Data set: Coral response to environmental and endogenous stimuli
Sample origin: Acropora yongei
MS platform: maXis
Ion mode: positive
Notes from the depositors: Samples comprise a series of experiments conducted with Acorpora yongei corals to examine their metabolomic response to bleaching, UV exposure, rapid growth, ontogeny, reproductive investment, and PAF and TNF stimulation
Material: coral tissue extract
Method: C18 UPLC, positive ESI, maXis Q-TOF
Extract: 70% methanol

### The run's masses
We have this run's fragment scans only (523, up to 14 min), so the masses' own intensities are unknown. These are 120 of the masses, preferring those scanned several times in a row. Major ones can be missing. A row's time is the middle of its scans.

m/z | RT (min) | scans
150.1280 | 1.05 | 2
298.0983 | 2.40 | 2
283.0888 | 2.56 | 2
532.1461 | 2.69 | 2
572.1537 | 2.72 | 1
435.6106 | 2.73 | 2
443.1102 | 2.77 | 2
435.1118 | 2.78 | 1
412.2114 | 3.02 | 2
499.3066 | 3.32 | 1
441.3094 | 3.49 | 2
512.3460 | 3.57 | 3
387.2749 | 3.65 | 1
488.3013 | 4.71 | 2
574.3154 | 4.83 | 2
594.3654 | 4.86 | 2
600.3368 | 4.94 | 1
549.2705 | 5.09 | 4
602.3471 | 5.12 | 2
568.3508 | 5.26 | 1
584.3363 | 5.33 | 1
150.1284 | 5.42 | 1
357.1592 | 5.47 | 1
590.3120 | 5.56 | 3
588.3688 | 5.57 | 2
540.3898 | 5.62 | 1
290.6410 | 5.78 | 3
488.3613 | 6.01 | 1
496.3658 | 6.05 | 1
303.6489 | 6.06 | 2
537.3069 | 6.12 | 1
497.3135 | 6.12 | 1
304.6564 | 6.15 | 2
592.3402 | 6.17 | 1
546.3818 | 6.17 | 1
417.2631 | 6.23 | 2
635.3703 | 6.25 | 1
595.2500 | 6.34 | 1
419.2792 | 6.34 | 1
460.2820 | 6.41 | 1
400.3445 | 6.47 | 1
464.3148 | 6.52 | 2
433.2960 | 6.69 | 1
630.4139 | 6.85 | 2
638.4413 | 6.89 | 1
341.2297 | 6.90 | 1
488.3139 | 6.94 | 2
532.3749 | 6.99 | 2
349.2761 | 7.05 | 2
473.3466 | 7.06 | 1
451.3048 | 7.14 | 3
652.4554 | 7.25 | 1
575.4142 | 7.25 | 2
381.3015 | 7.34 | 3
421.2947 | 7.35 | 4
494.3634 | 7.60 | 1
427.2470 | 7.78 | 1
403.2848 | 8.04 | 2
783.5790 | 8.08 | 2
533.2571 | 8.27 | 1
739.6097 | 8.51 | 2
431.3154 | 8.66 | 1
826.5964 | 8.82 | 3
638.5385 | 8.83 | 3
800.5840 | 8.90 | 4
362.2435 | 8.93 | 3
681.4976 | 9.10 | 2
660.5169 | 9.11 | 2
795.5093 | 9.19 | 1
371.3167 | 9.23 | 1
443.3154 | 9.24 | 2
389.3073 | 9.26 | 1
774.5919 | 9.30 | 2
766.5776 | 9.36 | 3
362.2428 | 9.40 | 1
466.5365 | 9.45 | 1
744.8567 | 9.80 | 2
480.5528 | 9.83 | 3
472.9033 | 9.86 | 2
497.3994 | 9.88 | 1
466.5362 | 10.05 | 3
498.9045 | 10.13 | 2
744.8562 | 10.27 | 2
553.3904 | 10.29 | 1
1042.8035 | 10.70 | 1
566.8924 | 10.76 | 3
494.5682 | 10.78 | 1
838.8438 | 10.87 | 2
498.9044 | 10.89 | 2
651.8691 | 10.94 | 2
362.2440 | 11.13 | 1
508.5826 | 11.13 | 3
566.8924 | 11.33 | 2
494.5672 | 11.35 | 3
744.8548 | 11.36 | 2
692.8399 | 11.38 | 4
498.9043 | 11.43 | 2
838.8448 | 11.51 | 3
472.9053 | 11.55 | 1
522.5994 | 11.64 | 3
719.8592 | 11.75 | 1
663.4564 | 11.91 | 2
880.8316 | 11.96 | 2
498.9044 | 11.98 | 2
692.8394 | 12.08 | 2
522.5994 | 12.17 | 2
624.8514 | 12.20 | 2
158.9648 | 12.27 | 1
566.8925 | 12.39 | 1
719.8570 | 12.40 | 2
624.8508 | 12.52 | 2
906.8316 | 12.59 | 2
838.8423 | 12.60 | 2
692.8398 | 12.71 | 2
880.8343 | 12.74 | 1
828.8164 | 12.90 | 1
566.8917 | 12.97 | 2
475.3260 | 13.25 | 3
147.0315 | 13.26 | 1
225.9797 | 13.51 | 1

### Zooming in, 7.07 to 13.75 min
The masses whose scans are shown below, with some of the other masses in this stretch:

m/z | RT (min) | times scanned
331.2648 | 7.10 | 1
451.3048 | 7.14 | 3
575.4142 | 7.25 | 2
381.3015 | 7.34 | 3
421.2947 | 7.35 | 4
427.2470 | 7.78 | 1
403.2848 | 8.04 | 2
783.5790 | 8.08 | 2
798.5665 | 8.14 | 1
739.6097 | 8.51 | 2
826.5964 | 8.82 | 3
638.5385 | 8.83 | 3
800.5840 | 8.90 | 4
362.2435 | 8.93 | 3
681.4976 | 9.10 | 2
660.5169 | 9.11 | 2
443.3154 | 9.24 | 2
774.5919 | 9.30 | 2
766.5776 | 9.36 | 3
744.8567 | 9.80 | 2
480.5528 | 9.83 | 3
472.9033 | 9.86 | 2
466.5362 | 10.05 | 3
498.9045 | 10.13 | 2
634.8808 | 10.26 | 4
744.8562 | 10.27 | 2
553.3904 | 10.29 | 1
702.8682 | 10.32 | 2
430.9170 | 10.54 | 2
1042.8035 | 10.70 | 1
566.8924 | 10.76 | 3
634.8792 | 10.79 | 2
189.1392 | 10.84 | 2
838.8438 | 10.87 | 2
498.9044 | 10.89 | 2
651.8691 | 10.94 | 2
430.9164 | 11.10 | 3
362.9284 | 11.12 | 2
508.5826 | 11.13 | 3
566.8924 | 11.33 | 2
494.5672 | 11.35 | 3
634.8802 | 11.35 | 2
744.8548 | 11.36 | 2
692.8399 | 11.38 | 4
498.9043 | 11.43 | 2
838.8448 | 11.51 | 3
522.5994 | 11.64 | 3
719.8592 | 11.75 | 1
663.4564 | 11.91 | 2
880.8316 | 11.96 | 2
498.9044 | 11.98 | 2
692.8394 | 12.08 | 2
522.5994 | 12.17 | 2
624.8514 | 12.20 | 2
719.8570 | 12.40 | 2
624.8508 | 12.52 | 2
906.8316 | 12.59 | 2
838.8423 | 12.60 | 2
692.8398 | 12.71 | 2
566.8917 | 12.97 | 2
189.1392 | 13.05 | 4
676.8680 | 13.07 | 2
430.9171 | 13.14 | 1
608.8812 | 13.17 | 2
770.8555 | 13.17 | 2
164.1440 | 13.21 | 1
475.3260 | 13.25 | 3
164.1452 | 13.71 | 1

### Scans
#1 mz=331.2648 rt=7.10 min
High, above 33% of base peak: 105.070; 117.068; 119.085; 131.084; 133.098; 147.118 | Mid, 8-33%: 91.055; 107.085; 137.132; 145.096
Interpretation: Best ion formula, uncertain: C22H35O2+. Confidence 0.71.
Peak formulas, by exact mass: 147.118 C11H15+ (C11H20O2 lost); 137.132 C10H17+ (C12H18O2 lost); 131.084 C10H11+; 119.085 C9H11+; 117.068 C9H9+; 107.085 C8H11+; 105.070 C8H9+; 91.055 C7H7+

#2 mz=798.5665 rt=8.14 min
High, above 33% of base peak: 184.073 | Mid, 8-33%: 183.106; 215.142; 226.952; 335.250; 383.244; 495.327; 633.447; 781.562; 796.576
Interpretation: Best ion formula, uncertain: C44H81NO9P+. Confidence 0.57.
Peak formulas, by exact mass: 383.244 C21H35O6+; 215.142 C15H19O+; 184.073 C5H15NO4P+

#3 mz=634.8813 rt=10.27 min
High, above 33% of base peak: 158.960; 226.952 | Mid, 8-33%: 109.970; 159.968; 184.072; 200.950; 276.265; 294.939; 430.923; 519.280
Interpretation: Reads as inorganic or metal-containing ion. A better scan would help confirm this. Confidence 0.74.

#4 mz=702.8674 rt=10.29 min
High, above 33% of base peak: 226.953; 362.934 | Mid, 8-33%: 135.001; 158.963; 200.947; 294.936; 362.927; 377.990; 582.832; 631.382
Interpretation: Reads as salt cluster ion. A better scan would help confirm this. Confidence 0.68.

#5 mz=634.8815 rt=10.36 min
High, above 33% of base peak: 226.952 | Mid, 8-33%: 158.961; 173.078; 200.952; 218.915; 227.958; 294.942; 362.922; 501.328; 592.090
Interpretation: Reads as inorganic or metal-containing ion. A better scan would help confirm this. Confidence 0.73.

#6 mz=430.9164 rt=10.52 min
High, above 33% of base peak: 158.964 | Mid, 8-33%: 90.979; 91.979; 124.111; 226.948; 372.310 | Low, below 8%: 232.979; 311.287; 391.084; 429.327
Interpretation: Reads as salt cluster ion. Confidence 0.80.

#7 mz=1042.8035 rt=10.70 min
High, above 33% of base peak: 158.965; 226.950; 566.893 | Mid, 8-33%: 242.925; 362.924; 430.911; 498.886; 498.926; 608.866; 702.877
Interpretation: Best ion formula, uncertain: C64H109NNaO8+. This ion alone may not settle the call. Some main peaks are unassigned, so the spectrum may be mixed.

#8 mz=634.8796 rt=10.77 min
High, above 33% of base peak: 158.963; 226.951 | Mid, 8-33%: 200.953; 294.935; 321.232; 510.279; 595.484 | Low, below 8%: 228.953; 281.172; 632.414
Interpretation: Reads as salt cluster ion. A better scan would help confirm this. Confidence 0.78.

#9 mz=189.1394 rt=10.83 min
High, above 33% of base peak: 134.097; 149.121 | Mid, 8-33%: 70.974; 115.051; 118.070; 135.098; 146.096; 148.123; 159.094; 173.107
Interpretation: C12H17N2+; most likely C12H16N2 as [M+H]+. No structure assigned. A better scan would help confirm this. Confidence 0.75.
Peak formulas, by exact mass: 173.107 C11H13N2+ (CH4 lost); 146.096 C10H12N+ (C2H5N lost); 134.097 C9H12N+ (C3H5N lost)
Structure candidates for C12H16N2 [M+H]+, most likely first: 0.14 Ipidacrine, Nc1c2c(nc3c1CCC3)CCCC2; 0.86 not listed

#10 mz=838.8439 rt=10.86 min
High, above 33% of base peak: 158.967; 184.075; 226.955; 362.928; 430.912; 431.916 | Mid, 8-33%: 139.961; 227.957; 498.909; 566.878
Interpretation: Reads as salt cluster ion. A better scan would help confirm this. Confidence 0.88.

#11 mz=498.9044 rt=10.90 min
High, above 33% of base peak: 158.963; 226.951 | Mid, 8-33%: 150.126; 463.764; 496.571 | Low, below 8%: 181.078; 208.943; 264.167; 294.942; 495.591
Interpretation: Reads as salt cluster ion. A better scan would help confirm this. Confidence 0.76.

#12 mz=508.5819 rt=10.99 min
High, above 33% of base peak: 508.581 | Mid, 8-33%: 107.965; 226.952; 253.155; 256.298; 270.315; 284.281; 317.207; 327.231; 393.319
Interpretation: Best ion formula, uncertain: C35H74N+. Some main peaks are unassigned, so the spectrum may be mixed.

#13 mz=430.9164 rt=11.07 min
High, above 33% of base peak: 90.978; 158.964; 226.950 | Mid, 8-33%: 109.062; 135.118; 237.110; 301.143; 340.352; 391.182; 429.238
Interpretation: Reads as salt cluster ion. A better scan would help confirm this. Confidence 0.72.

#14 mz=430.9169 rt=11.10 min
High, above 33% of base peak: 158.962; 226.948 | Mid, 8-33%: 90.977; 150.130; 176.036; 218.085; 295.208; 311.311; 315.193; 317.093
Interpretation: Reads as salt cluster ion. A better scan would help confirm this. Confidence 0.73.

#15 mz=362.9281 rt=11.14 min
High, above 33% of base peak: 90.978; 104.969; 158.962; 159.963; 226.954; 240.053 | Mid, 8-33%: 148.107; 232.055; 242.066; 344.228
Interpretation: Reads as salt cluster ion. A better scan would help confirm this. Confidence 0.77.

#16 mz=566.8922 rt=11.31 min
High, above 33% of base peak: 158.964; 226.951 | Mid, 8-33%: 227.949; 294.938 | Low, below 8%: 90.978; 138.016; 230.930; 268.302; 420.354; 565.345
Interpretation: Reads as salt cluster ion. Confidence 0.53.

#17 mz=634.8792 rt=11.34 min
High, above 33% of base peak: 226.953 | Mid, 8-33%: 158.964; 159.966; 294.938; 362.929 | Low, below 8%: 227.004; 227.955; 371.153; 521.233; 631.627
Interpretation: Reads as salt cluster ion. A better scan would help confirm this. Confidence 0.78.

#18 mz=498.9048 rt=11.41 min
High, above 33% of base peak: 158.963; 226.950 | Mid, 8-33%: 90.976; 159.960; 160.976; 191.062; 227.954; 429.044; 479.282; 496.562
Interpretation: Reads as salt cluster ion. A better scan would help confirm this. Confidence 0.78.

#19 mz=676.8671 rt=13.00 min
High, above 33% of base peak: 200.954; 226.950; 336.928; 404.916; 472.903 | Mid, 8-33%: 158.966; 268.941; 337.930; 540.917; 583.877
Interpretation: Reads as inorganic or metal-containing ion. A better scan would help confirm this. Confidence 0.75.

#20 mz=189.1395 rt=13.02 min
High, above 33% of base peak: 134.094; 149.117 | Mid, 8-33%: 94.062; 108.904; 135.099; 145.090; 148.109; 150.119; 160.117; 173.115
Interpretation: Best ion formula, uncertain: C12H17N2+. A better scan would help confirm this. Some main peaks are unassigned, so the spectrum may be mixed.

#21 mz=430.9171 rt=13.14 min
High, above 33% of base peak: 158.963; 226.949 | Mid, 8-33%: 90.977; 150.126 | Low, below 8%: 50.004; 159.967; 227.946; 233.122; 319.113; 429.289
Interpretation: Reads as salt cluster ion. Confidence 0.80.

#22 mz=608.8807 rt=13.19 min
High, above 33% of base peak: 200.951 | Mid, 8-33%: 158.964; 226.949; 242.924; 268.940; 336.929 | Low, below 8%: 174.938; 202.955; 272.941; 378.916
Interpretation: Reads as inorganic or metal-containing ion. A better scan would help confirm this. Confidence 0.74.

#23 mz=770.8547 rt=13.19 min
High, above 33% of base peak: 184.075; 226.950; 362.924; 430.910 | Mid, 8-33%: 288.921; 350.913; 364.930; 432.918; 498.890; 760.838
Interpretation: Reads as salt cluster ion. A better scan would help confirm this. Confidence 0.88.

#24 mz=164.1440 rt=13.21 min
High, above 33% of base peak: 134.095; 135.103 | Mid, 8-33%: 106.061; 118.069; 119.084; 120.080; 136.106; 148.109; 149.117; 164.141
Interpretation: C11H18N+; most likely C11H17N as [M+H]+. No structure assigned. A better scan would help confirm this. Confidence 0.91.
Peak formulas, by exact mass: 134.095 C9H12N+ (C2H6 lost); 120.080 C8H10N+ (C3H8 lost)

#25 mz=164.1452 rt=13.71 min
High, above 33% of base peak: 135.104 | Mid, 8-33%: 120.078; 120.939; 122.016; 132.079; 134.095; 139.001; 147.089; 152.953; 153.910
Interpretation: Best ion formula, uncertain: C11H18N+. A better scan would help confirm this. Confidence 0.53.
Peak formulas, by exact mass: 134.095 C9H12N+ (C2H6 lost)

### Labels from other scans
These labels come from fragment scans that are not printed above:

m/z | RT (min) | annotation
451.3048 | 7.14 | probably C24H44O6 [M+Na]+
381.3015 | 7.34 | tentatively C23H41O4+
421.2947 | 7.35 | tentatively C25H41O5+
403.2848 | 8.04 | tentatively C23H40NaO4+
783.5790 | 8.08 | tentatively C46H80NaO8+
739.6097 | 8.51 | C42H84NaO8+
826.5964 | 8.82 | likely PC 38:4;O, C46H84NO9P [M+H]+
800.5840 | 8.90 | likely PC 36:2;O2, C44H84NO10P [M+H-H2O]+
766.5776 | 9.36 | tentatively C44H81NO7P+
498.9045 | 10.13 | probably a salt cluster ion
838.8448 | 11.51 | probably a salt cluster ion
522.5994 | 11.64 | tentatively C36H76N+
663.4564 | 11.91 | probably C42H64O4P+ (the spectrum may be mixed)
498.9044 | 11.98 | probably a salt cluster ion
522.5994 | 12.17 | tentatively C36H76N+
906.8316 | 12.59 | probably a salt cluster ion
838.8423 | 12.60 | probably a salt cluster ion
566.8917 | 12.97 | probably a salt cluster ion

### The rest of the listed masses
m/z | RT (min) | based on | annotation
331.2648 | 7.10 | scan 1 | tentatively C22H35O2+
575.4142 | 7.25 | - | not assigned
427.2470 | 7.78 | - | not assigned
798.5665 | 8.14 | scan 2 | tentatively C44H81NO9P+
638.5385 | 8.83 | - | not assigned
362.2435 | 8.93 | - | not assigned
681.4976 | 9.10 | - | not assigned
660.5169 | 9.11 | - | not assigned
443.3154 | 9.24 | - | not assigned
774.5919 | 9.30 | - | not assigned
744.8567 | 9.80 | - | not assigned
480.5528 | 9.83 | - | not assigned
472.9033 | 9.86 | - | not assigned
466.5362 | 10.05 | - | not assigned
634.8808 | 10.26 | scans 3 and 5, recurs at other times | probably an inorganic or metal-containing ion (perhaps background, or a peak's tail)
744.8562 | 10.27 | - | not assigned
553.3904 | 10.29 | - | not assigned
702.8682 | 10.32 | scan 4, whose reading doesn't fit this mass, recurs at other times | not assigned (perhaps background, or a peak's tail)
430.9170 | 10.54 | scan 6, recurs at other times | probably a salt cluster ion (perhaps background, or a peak's tail)
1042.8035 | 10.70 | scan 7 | tentatively C64H109NNaO8+ (the spectrum may be mixed)
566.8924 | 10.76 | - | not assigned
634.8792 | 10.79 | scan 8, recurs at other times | probably a salt cluster ion (perhaps background, or a peak's tail)
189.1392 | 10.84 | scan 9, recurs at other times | probably C12H16N2 [M+H]+ (perhaps background, or a peak's tail)
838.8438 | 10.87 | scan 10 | probably a salt cluster ion
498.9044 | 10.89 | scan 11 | probably a salt cluster ion
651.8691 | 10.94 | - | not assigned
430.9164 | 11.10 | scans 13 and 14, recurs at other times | probably a salt cluster ion (perhaps background, or a peak's tail)
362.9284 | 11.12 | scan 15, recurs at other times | probably a salt cluster ion (perhaps background, or a peak's tail)
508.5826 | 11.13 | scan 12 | tentatively C35H74N+ (the spectrum may be mixed)
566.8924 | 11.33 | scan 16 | probably a salt cluster ion
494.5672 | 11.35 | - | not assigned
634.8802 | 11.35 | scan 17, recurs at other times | probably a salt cluster ion (perhaps background, or a peak's tail)
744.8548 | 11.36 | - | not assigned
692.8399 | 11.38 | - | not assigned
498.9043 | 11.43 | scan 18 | probably a salt cluster ion
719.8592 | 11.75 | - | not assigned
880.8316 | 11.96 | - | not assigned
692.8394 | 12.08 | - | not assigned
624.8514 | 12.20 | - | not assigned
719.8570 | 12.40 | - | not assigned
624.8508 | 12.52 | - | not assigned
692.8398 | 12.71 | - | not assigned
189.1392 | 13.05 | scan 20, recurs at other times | tentatively C12H17N2+ (the spectrum may be mixed) (perhaps background, or a peak's tail)
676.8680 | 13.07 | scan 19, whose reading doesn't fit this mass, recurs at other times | not assigned (perhaps background, or a peak's tail)
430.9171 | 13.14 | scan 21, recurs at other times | probably a salt cluster ion (perhaps background, or a peak's tail)
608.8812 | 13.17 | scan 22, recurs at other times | probably an inorganic or metal-containing ion (perhaps background, or a peak's tail)
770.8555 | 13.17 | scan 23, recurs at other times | probably a salt cluster ion (perhaps background, or a peak's tail)
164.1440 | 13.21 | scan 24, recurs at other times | probably C11H17N [M+H]+ (perhaps background, or a peak's tail)
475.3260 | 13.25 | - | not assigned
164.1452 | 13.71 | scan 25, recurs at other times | tentatively C11H18N+ (perhaps background, or a peak's tail)